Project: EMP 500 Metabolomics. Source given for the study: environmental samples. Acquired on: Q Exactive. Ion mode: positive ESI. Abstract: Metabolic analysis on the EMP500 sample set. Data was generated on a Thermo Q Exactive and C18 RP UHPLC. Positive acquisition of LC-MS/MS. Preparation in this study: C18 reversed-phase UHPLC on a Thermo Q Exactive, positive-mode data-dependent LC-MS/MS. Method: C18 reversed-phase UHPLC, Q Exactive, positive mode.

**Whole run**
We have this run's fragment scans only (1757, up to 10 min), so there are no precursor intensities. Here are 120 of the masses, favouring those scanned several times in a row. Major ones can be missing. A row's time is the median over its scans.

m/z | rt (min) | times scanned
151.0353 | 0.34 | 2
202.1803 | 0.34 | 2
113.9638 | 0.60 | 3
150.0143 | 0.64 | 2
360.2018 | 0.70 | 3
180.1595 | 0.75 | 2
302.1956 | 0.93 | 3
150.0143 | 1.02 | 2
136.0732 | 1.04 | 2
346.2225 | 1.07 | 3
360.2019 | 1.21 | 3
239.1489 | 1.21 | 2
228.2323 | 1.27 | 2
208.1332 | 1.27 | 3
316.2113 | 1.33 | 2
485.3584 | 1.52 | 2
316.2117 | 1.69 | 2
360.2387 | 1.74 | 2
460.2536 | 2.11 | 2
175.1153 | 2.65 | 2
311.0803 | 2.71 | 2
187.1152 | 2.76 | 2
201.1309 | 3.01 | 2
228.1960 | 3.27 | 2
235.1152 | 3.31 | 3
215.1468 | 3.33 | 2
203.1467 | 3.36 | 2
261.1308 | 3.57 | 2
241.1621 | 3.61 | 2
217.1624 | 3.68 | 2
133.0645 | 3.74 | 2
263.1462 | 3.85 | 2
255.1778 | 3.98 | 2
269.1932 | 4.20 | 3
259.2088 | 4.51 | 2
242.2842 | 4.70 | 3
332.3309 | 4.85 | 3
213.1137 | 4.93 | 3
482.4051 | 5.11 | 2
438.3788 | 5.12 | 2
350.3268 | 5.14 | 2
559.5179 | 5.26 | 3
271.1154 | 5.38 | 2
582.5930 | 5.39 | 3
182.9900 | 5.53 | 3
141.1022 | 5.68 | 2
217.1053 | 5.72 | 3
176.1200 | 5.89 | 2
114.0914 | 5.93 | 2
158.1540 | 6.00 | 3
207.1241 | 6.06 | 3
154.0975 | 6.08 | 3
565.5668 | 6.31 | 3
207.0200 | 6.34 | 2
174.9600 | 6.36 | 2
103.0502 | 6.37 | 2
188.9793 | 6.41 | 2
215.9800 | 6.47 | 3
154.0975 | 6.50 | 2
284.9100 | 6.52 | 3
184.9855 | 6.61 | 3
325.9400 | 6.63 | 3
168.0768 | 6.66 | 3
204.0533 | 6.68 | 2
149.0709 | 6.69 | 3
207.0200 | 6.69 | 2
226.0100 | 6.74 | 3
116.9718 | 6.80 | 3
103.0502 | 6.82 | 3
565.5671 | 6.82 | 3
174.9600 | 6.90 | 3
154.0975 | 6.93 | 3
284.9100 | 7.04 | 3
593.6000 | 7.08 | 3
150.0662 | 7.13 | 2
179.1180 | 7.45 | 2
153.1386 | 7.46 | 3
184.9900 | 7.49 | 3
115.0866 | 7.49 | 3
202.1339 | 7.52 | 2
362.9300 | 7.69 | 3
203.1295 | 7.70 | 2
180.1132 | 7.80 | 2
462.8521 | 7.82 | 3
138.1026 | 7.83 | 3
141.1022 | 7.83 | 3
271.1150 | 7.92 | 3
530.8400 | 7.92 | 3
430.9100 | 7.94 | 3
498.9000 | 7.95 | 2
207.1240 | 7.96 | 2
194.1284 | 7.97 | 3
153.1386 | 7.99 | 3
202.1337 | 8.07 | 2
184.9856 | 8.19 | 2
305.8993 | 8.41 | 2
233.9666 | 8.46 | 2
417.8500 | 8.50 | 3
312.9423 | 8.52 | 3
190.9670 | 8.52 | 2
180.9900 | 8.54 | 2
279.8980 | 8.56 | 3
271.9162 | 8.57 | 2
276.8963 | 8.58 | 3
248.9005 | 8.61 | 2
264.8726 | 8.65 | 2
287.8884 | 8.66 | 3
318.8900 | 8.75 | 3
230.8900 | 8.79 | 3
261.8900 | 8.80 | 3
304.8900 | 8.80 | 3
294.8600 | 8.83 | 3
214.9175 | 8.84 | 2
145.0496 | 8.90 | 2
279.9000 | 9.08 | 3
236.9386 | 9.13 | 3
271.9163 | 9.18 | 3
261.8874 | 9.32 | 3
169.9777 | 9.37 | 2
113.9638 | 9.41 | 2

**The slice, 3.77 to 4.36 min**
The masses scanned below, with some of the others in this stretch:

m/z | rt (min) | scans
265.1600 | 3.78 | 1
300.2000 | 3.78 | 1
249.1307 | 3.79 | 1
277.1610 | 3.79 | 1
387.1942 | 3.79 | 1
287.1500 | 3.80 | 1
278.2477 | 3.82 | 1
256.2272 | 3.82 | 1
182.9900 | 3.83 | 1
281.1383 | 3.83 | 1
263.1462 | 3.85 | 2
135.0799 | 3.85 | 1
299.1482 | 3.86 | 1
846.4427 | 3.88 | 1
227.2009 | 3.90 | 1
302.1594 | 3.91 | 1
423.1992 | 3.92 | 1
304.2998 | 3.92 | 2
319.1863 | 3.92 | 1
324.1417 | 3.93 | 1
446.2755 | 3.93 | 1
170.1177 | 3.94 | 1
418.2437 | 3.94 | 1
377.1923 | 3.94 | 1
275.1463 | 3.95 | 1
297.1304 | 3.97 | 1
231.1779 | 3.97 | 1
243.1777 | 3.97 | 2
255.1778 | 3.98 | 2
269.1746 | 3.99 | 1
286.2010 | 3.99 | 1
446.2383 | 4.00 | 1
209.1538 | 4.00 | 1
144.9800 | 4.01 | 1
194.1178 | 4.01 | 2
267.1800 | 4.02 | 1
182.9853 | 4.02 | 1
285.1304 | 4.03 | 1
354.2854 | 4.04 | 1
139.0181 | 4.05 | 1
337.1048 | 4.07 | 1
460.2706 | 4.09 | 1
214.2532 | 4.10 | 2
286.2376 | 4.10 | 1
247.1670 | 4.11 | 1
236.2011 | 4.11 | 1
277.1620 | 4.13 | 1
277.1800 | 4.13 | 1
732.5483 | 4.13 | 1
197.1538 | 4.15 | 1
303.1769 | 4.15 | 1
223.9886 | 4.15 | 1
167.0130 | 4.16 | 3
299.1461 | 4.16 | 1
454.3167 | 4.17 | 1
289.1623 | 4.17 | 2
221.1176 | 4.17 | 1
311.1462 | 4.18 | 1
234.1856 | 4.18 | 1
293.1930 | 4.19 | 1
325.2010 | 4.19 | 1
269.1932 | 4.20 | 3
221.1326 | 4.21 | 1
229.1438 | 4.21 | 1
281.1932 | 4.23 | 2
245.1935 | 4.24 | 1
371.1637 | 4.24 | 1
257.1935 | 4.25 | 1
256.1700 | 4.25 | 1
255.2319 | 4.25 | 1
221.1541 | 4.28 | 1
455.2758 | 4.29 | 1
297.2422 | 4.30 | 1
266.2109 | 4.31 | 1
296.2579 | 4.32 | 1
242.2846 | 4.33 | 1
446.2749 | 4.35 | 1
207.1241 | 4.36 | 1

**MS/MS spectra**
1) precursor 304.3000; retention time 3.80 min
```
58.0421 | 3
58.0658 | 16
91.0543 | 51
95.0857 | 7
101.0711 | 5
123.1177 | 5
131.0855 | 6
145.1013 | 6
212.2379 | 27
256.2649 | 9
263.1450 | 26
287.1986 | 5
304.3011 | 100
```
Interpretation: [M]+ of C21H38N; a weak lead is Benzododecinium, CCCCCCCCCCCC[N+](C)(C)Cc1ccccc1 or something close to it. Estimated probability 0.65. Likely class: Benzene and substituted derivatives.
Annotated peaks: 58.0658 = C3H8N+; 91.0543 = C7H7+; 95.0857 = C7H11+; 123.1177 = C9H15+ loss of C12H23N; 131.0855 = C10H11+; 145.1013 = C11H13+; 212.2379 = C14H30N+ loss of C7H8; 304.3011 = precursor

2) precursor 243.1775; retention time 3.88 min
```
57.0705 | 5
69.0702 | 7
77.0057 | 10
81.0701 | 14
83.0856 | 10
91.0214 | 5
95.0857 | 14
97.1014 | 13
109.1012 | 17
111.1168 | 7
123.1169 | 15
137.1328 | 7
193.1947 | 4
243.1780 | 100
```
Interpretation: Tentative composition C14H27OS+. A better scan would help confirm this. Estimated probability 0.83.
Annotated peaks: 57.0705 = C4H9+ loss of C10H18OS; 69.0702 = C5H9+ loss of C9H18OS; 77.0057 = C2H5OS+ loss of C12H22; 81.0701 = C6H9+ loss of C8H18OS; 83.0856 = C6H11+ loss of C8H16OS; 91.0214 = C3H7OS+ loss of C11H20; 95.0857 = C7H11+ loss of C7H16OS; 97.1014 = C7H13+ loss of C7H14OS; 109.1012 = C8H13+ loss of C6H14OS; 111.1168 = C8H15+ loss of C6H12OS; 123.1169 = C9H15+ loss of C5H12OS; 137.1328 = C10H17+ loss of C4H10OS; 193.1947 = C14H25+ loss of H2OS; 243.1780 = precursor

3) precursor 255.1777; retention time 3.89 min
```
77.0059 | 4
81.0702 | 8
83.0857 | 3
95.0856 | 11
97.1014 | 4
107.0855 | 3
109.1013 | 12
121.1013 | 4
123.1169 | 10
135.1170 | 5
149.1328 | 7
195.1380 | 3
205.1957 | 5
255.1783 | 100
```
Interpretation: Tentative composition C15H27OS+. Estimated probability 0.76.
Annotated peaks: 77.0059 = C2H5OS+ loss of C13H22; 81.0702 = C6H9+ loss of C9H18OS; 83.0857 = C6H11+ loss of C9H16OS; 95.0856 = C7H11+ loss of C8H16OS; 97.1014 = C7H13+ loss of C8H14OS; 107.0855 = C8H11+ loss of C7H16OS; 109.1013 = C8H13+ loss of C7H14OS; 121.1013 = C9H13+ loss of C6H14OS; 123.1169 = C9H15+ loss of C6H12OS; 135.1170 = C10H15+ loss of C5H12OS; 149.1328 = C11H17+ loss of C4H10OS; 205.1957 = C15H25+ loss of H2OS; 255.1783 = precursor

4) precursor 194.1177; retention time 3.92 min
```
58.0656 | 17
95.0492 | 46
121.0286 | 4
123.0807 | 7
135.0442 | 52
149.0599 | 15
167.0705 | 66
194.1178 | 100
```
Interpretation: Ion C11H16NO2+, likely [M+H]+ of C11H15NO2; structure open. Estimated probability 0.74.
Annotated peaks: 58.0656 = C3H8N+ loss of C8H8O2; 95.0492 = C6H7O+ loss of C5H9NO; 121.0286 = C7H5O2+ loss of C4H11N; 123.0807 = C8H11O+ loss of C3H5NO; 135.0442 = C8H7O2+ loss of C3H9N; 149.0599 = C9H9O2+ loss of C2H7N; 194.1178 = precursor

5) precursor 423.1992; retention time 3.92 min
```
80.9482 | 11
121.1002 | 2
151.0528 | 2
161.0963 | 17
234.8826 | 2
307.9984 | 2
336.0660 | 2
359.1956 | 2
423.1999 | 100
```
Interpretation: The ion is C20H32NaO8+. Another ion of the same compound would help confirm this.

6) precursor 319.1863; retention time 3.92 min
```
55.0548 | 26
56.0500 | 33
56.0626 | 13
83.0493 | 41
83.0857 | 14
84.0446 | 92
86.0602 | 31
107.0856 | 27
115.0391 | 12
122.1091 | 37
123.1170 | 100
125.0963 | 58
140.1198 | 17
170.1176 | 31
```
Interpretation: Ion C14H27N2O6+, likely [M+NH4]+ of C14H23NO6; structure open. Another ion of the same compound would help confirm this. Estimated probability 0.83.
Annotated peaks: 55.0548 = C4H7+; 56.0500 = C3H6N+; 83.0493 = C5H7O+; 83.0857 = C6H11+; 84.0446 = C4H6NO+; 86.0602 = C4H8NO+; 107.0856 = C8H11+; 115.0391 = C5H7O3+; 123.1170 = C9H15+ loss of C5H12N2O6; 125.0963 = C8H13O+ loss of C6H14N2O5; 170.1176 = C9H16NO2+ loss of C5H11NO4

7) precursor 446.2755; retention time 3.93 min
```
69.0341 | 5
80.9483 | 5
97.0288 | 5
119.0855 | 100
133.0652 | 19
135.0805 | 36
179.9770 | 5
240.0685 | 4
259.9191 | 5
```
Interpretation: Tentative composition C22H40NO8+. Another ion of the same compound would help confirm this. Estimated probability 0.74.
Annotated peaks: 69.0341 = C4H5O+; 97.0288 = C5H5O2+; 119.0855 = C9H11+; 133.0652 = C9H9O+; 135.0805 = C9H11O+; 179.9770 = C3H2NO8+

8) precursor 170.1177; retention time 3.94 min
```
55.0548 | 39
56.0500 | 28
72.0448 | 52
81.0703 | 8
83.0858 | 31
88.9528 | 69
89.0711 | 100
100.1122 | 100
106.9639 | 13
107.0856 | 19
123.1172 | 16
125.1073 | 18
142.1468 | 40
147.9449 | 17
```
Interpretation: Ion C9H16NO2+, likely [M+H]+ of C9H15NO2; structure open.

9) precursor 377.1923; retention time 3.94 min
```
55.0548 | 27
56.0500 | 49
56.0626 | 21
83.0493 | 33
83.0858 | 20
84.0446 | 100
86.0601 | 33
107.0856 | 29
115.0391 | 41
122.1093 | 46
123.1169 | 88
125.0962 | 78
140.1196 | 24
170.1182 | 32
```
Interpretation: Tentative composition C19H30NaO6+. A better scan would help confirm this. Estimated probability 0.80.
Annotated peaks: 55.0548 = C4H7+; 83.0493 = C5H7O+; 83.0858 = C6H11+; 107.0856 = C8H11+; 115.0391 = C5H7O3+; 123.1169 = C9H15+; 125.0962 = C8H13O+

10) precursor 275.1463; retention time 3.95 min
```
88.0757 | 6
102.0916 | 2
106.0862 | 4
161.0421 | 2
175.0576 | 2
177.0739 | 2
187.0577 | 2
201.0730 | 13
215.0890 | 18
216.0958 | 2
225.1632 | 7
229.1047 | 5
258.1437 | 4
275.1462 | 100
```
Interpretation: Tentative composition C17H23OS+. Estimated probability 0.51.
Annotated peaks: 161.0421 = C10H9S+ loss of C7H14O; 175.0576 = C11H11S+ loss of C6H12O; 177.0739 = C11H13S+ loss of C6H10O; 187.0577 = C12H11S+ loss of C5H12O; 201.0730 = C13H13S+ loss of C4H10O; 215.0890 = C14H15S+ loss of C3H8O; 216.0958 = C14H16S+•; 225.1632 = C17H21+ loss of H2OS; 229.1047 = C15H17S+ loss of C2H6O; 258.1437 = C17H22S+•; 275.1462 = precursor

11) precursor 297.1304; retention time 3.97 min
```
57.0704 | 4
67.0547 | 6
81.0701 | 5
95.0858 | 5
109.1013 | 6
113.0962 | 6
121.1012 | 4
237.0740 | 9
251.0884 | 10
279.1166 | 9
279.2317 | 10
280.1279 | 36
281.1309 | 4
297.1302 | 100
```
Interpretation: Tentative composition C13H22NaO6+. Another ion of the same compound would help confirm this. Estimated probability 0.62.
Annotated peaks: 57.0704 = C4H9+; 67.0547 = C5H7+; 81.0701 = C6H9+; 95.0858 = C7H11+; 109.1013 = C8H13+ loss of C5H9NaO6; 113.0962 = C7H13O+ loss of C6H9NaO5; 121.1012 = C9H13+ loss of C4H9NaO6; 237.0740 = C10H14NaO5+ loss of C3H8O; 251.0884 = C11H16NaO5+ loss of C2H6O; 297.1302 = precursor

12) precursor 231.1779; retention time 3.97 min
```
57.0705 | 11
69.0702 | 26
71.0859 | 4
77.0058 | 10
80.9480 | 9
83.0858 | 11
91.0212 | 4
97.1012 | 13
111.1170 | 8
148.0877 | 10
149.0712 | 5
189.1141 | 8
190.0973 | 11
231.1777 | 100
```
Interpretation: Ion C13H27OS+, likely [M+H]+ of C13H26OS; structure open. Estimated probability 0.73.
Annotated peaks: 57.0705 = C4H9+ loss of C9H18OS; 69.0702 = C5H9+ loss of C8H18OS; 71.0859 = C5H11+ loss of C8H16OS; 77.0058 = C2H5OS+ loss of C11H22; 83.0858 = C6H11+ loss of C7H16OS; 91.0212 = C3H7OS+ loss of C10H20; 97.1012 = C7H13+ loss of C6H14OS; 111.1170 = C8H15+ loss of C5H12OS; 231.1777 = precursor
Structure candidates for C13H26OS [M+H]+, most likely first: 1-sulfinyltridecane, CCCCCCCCCCCCC=S=O: 10%; other: 90%

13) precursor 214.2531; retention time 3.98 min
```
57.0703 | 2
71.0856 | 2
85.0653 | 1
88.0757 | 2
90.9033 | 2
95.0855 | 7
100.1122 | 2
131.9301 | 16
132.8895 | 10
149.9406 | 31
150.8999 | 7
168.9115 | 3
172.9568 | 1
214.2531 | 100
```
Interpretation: Tentative composition C14H32N+.

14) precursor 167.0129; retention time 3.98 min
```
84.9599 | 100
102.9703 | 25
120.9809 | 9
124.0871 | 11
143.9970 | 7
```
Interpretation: Likely calcium adduct ion: CaC5H7N2O2+. Estimated probability 0.89.

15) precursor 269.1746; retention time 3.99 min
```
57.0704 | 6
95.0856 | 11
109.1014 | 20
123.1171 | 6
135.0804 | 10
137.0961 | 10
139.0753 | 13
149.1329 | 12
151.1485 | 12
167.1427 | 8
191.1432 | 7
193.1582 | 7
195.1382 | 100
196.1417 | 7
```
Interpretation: Ion C15H25O4+, likely [M+H]+ of C15H24O4; structure open. Estimated probability 0.90.
Annotated peaks: 57.0704 = C4H9+; 95.0856 = C7H11+ loss of C8H14O4; 109.1014 = C8H13+ loss of C7H12O4; 123.1171 = C9H15+ loss of C6H10O4; 135.0804 = C9H11O+ loss of C6H14O3; 137.0961 = C9H13O+ loss of C6H12O3; 139.0753 = C8H11O2+ loss of C7H14O2; 149.1329 = C11H17+ loss of C4H8O4; 151.1485 = C11H19+ loss of C4H6O4; 167.1427 = C11H19O+ loss of C4H6O3; 191.1432 = C13H19O+ loss of C2H6O3; 193.1582 = C13H21O+ loss of C2H4O3; 195.1382 = C12H19O2+ loss of C3H6O2

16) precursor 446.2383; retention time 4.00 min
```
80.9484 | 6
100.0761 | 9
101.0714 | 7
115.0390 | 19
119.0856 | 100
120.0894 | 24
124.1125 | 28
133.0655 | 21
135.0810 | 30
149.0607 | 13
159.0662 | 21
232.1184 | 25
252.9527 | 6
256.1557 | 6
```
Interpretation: Low-mass fragments fit 135.0810 C9H11O+, 124.1125 C8H14N+, 119.0856 C9H11+, 115.0390 C5H7O3+, 101.0714 C4H9N2O+, 100.0761 C5H10NO+.

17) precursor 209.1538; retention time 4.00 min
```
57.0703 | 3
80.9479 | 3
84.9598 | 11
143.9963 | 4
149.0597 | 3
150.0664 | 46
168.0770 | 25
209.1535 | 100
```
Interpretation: The ion is C13H21O2+. A better scan would help confirm this.

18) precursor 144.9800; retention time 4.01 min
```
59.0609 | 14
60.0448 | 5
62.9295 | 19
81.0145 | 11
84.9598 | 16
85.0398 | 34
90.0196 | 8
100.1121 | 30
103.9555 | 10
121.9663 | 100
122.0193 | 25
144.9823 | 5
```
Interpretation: Mass differences fit C2H4O2 to 84.9598.

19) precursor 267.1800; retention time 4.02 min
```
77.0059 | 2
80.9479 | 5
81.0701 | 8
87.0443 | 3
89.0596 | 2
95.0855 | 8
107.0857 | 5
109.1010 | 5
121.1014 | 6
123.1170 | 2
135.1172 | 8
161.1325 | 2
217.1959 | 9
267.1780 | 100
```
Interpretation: Low-mass fragments fit 135.1172 C10H15+, 89.0596 C4H9O2+.

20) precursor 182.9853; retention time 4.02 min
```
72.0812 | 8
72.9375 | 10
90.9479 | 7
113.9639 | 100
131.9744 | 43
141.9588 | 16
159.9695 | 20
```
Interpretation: Likely inorganic or metal-containing ion. Estimated probability 0.80.

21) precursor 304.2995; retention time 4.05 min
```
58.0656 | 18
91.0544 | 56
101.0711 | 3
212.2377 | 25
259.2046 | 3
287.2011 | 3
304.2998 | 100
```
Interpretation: Likely Benzododecinium, CCCCCCCCCCCC[N+](C)(C)Cc1ccccc1 or a close isomer (C21H38N, [M]+). Estimated probability 0.71.
Annotated peaks: 58.0656 = C3H8N+; 91.0544 = C7H7+; 212.2377 = C14H30N+ loss of C7H8; 304.2998 = precursor

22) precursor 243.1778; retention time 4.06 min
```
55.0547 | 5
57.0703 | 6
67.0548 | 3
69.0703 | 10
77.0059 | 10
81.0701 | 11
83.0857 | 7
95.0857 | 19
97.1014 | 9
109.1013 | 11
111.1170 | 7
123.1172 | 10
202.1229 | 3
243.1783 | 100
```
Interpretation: Ion C14H27OS+, likely [M+H]+ of C14H26OS; structure open. A better scan would help confirm this. Estimated probability 0.73.
Annotated peaks: 55.0547 = C4H7+ loss of C10H20OS; 57.0703 = C4H9+ loss of C10H18OS; 67.0548 = C5H7+ loss of C9H20OS; 69.0703 = C5H9+ loss of C9H18OS; 77.0059 = C2H5OS+ loss of C12H22; 81.0701 = C6H9+ loss of C8H18OS; 83.0857 = C6H11+ loss of C8H16OS; 95.0857 = C7H11+ loss of C7H16OS; 97.1014 = C7H13+ loss of C7H14OS; 109.1013 = C8H13+ loss of C6H14OS; 111.1170 = C8H15+ loss of C6H12OS; 123.1172 = C9H15+ loss of C5H12OS; 243.1783 = precursor

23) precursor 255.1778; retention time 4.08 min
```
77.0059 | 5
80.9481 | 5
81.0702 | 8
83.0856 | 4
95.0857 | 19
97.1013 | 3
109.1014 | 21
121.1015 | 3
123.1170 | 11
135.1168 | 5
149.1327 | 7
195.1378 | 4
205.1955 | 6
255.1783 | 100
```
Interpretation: Tentative composition C15H27OS+. Estimated probability 0.76.
Annotated peaks: 77.0059 = C2H5OS+ loss of C13H22; 81.0702 = C6H9+ loss of C9H18OS; 83.0856 = C6H11+ loss of C9H16OS; 95.0857 = C7H11+ loss of C8H16OS; 97.1013 = C7H13+ loss of C8H14OS; 109.1014 = C8H13+ loss of C7H14OS; 121.1015 = C9H13+ loss of C6H14OS; 123.1170 = C9H15+ loss of C6H12OS; 135.1168 = C10H15+ loss of C5H12OS; 149.1327 = C11H17+ loss of C4H10OS; 205.1955 = C15H25+ loss of H2OS; 255.1783 = precursor

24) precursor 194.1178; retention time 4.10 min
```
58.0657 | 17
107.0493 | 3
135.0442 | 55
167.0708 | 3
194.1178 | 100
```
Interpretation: Ion C11H16NO2+, likely [M]+ of C11H16NO2; structure open. Estimated probability 0.88.
Annotated peaks: 58.0657 = C3H8N+ loss of C8H8O2; 107.0493 = C7H7O+ loss of C4H9NO; 135.0442 = C8H7O2+ loss of C3H9N; 194.1178 = precursor
Structure candidates for C11H16NO2 [M]+, most likely first: (4-carboxyphenyl)methyl-trimethylazanium, C[N+](C)(C)Cc1ccc(C(=O)O)cc1: 57%; (3-carboxyphenyl)methyl-trimethylazanium, C[N+](C)(C)Cc1cccc(C(=O)O)c1: 6%; other: 37%

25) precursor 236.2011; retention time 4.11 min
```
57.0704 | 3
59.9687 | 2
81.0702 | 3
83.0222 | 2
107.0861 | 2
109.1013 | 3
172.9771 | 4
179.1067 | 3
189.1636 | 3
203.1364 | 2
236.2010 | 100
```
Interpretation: Tentative composition C15H26NO+. Estimated probability 0.73.
Annotated peaks: 57.0704 = C4H9+ loss of C11H17NO; 81.0702 = C6H9+ loss of C9H17NO; 107.0861 = C8H11+ loss of C7H15NO; 109.1013 = C8H13+ loss of C7H13NO; 189.1636 = C14H21+ loss of CH5NO; 236.2010 = precursor

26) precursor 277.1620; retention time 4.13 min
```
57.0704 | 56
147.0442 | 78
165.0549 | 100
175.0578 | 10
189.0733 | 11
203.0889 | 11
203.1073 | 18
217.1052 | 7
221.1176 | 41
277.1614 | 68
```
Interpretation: Tentative composition C17H25OS+. A better scan would help confirm this. Some main peaks are unassigned, so the spectrum may be mixed.

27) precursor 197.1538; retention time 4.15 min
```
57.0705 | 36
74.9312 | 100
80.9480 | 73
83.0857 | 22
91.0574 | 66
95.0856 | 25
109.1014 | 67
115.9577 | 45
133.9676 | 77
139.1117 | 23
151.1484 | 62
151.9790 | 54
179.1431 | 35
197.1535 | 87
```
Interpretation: Ion C12H21O2+, likely [M+H]+ of C12H20O2; structure open. Some main peaks are unassigned, so the spectrum may be mixed.

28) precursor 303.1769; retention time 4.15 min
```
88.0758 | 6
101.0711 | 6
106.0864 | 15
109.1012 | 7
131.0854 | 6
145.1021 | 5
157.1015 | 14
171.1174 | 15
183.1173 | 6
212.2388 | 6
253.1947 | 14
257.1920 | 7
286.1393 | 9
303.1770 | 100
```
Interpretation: Low-mass fragments fit 171.1174 C13H15+, 157.1015 C12H13+, 145.1021 C11H13+, 131.0854 C10H11+, 109.1012 C8H13+, 106.0864 C4H12NO2+, 101.0711 C4H9N2O+, 88.0758 C4H10NO+.

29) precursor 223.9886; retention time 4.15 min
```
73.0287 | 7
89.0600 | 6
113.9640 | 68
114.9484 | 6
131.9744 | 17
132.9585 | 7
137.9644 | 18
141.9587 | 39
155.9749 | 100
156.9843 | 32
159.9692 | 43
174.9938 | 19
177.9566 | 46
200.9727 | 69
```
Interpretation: Likely inorganic or metal-containing ion. Estimated probability 0.80.

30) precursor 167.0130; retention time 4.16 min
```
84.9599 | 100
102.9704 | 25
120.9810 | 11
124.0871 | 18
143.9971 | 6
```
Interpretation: Likely calcium adduct ion: CaC5H7N2O2+. Estimated probability 0.89.

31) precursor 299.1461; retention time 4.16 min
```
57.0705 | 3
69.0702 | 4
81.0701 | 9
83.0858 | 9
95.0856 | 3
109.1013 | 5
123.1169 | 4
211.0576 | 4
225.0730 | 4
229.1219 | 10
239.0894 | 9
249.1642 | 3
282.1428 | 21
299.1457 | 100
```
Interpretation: Tentative composition C19H23OS+. This spectrum alone may not be enough to confirm it. Estimated probability 0.57.
Annotated peaks: 57.0705 = C4H9+; 69.0702 = C5H9+; 81.0701 = C6H9+; 83.0858 = C6H11+; 95.0856 = C7H11+; 109.1013 = C8H13+ loss of C11H10OS; 123.1169 = C9H15+ loss of C10H8OS; 211.0576 = C14H11S+ loss of C5H12O; 225.0730 = C15H13S+ loss of C4H10O; 239.0894 = C16H15S+ loss of C3H8O; 249.1642 = C19H21+ loss of H2OS; 282.1428 = C19H22S+•; 299.1457 = precursor

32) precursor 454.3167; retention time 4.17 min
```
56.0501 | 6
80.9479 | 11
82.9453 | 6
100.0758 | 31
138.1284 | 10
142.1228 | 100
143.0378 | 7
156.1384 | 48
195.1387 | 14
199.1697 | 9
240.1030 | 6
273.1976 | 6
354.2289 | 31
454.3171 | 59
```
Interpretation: Ion C25H44NO6+, likely [M+H]+ of C25H43NO6; structure open. Estimated probability 0.75.
Annotated peaks: 56.0501 = C3H6N+; 100.0758 = C5H10NO+; 138.1284 = C9H16N+; 142.1228 = C8H16NO+; 156.1384 = C9H18NO+; 195.1387 = C12H19O2+; 199.1697 = C12H23O2+; 240.1030 = C15H14NO2+; 354.2289 = C19H32NO5+ loss of C6H12O; 454.3171 = precursor

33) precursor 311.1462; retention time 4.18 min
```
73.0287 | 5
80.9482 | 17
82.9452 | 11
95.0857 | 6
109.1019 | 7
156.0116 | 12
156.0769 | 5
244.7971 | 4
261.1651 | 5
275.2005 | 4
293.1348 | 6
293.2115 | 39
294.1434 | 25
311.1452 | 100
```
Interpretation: Tentative composition C14H24NaO6+. This spectrum alone may not be enough to confirm it.

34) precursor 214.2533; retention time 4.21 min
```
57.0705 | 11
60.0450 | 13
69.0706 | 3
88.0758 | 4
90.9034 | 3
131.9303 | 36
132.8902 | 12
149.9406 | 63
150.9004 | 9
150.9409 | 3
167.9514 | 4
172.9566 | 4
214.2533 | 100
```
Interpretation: Tentative composition C14H32N+.

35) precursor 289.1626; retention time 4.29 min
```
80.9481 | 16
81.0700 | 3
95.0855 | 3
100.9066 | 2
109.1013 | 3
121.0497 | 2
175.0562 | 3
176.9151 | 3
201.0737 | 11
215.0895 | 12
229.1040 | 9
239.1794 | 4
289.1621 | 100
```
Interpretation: Low-mass fragments fit 109.1013 C8H13+, 95.0855 C7H11+, 81.0700 C6H9+.

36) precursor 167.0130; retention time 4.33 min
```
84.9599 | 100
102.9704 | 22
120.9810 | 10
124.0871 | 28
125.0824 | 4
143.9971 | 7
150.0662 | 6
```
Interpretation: Likely calcium adduct ion: CaC5H7N2O2+. Estimated probability 0.89.

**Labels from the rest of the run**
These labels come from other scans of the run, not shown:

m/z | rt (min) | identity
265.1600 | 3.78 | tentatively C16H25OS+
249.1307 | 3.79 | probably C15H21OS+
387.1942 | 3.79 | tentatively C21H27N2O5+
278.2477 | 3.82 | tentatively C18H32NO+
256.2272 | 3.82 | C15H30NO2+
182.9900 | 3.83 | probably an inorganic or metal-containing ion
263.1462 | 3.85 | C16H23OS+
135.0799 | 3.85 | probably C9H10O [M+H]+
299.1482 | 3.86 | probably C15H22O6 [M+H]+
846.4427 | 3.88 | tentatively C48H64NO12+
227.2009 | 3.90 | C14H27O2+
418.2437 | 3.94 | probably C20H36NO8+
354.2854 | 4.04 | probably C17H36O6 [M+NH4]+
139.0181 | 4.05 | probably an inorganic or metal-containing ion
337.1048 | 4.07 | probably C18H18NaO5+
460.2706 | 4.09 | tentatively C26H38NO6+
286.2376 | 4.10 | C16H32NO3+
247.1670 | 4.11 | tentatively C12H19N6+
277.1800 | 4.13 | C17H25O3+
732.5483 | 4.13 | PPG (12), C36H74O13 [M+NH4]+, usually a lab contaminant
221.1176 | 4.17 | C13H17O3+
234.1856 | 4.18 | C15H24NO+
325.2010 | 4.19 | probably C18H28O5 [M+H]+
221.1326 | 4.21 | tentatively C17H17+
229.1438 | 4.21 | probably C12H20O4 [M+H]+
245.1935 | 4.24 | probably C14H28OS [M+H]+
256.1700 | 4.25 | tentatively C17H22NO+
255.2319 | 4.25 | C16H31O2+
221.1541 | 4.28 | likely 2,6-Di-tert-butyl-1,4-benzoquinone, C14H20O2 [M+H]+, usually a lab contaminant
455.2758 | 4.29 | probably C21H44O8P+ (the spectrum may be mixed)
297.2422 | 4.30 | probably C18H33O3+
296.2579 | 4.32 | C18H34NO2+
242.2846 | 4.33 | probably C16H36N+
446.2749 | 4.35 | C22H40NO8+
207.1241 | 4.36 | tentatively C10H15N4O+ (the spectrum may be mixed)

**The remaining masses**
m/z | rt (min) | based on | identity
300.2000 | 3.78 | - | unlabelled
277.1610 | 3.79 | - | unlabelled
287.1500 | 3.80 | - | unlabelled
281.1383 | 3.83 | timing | probably [M+H-H2O]+ of the molecule that gives 299.1482 (C15H22O6)
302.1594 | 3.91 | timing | probably [M+H]+ of the molecule that gives 319.1863 (C14H23NO6)
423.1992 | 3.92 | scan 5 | probably C20H32NaO8+
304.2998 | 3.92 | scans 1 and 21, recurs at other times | likely Benzododecinium or an isomer, C21H38N [M]+, usually a lab contaminant (perhaps background, or a peak's tail)
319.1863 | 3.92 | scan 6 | probably C14H23NO6 [M+NH4]+
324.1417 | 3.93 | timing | probably [M+Na]+ of the molecule that gives 319.1863 (C14H23NO6)
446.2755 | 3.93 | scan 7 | tentatively C22H40NO8+
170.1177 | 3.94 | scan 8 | probably C9H15NO2 [M+H]+
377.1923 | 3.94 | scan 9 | tentatively C19H30NaO6+
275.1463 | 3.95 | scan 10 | tentatively C17H23OS+
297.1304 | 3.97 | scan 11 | tentatively C13H22NaO6+
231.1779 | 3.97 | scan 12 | probably C13H26OS [M+H]+
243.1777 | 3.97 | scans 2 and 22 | probably C14H26OS [M+H]+
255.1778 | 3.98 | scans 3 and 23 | tentatively C15H27OS+
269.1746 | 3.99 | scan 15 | probably C15H24O4 [M+H]+
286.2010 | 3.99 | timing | probably [M+NH4]+ of the molecule that gives 269.1746 (C15H24O4)
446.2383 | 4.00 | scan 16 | unlabelled
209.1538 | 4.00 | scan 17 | probably C13H21O2+
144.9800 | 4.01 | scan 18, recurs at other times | unlabelled (perhaps background, or a peak's tail)
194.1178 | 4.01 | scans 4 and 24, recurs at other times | probably C11H15NO2 [M+H]+ (perhaps background, or a peak's tail)
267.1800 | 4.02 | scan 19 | unlabelled
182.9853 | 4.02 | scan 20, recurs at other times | probably an inorganic or metal-containing ion (perhaps background, or a peak's tail)
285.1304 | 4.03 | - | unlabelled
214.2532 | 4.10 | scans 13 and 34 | tentatively C14H32N+
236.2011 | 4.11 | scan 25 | tentatively C15H26NO+
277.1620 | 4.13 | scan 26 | tentatively C17H25OS+ (the spectrum may be mixed)
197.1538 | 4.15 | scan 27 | probably C12H20O2 [M+H]+ (the spectrum may be mixed)
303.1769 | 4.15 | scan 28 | unlabelled
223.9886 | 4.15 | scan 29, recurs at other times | probably an inorganic or metal-containing ion (perhaps background, or a peak's tail)
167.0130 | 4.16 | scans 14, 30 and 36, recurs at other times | probably a calcium adduct ion (perhaps background, or a peak's tail)
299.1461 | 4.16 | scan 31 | tentatively C19H23OS+
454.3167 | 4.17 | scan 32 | probably C25H43NO6 [M+H]+
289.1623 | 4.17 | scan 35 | unlabelled
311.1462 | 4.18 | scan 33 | tentatively C14H24NaO6+
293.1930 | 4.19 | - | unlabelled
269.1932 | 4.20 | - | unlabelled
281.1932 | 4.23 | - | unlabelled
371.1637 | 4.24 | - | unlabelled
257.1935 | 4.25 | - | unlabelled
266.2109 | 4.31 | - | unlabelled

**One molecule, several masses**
- At 3.86 min, 2 masses probably come from one molecule, C15H22O6: 299.1482 [M+H]+ and 281.1383 [M+H-H2O]+.
- At 3.92 min, 3 masses probably come from one molecule, C14H23NO6: 319.1863 [M+NH4]+, 302.1594 [M+H]+ and 324.1417 [M+Na]+.
- At 3.99 min, 2 masses probably come from one molecule, C15H24O4: 269.1746 [M+H]+ and 286.2010 [M+NH4]+.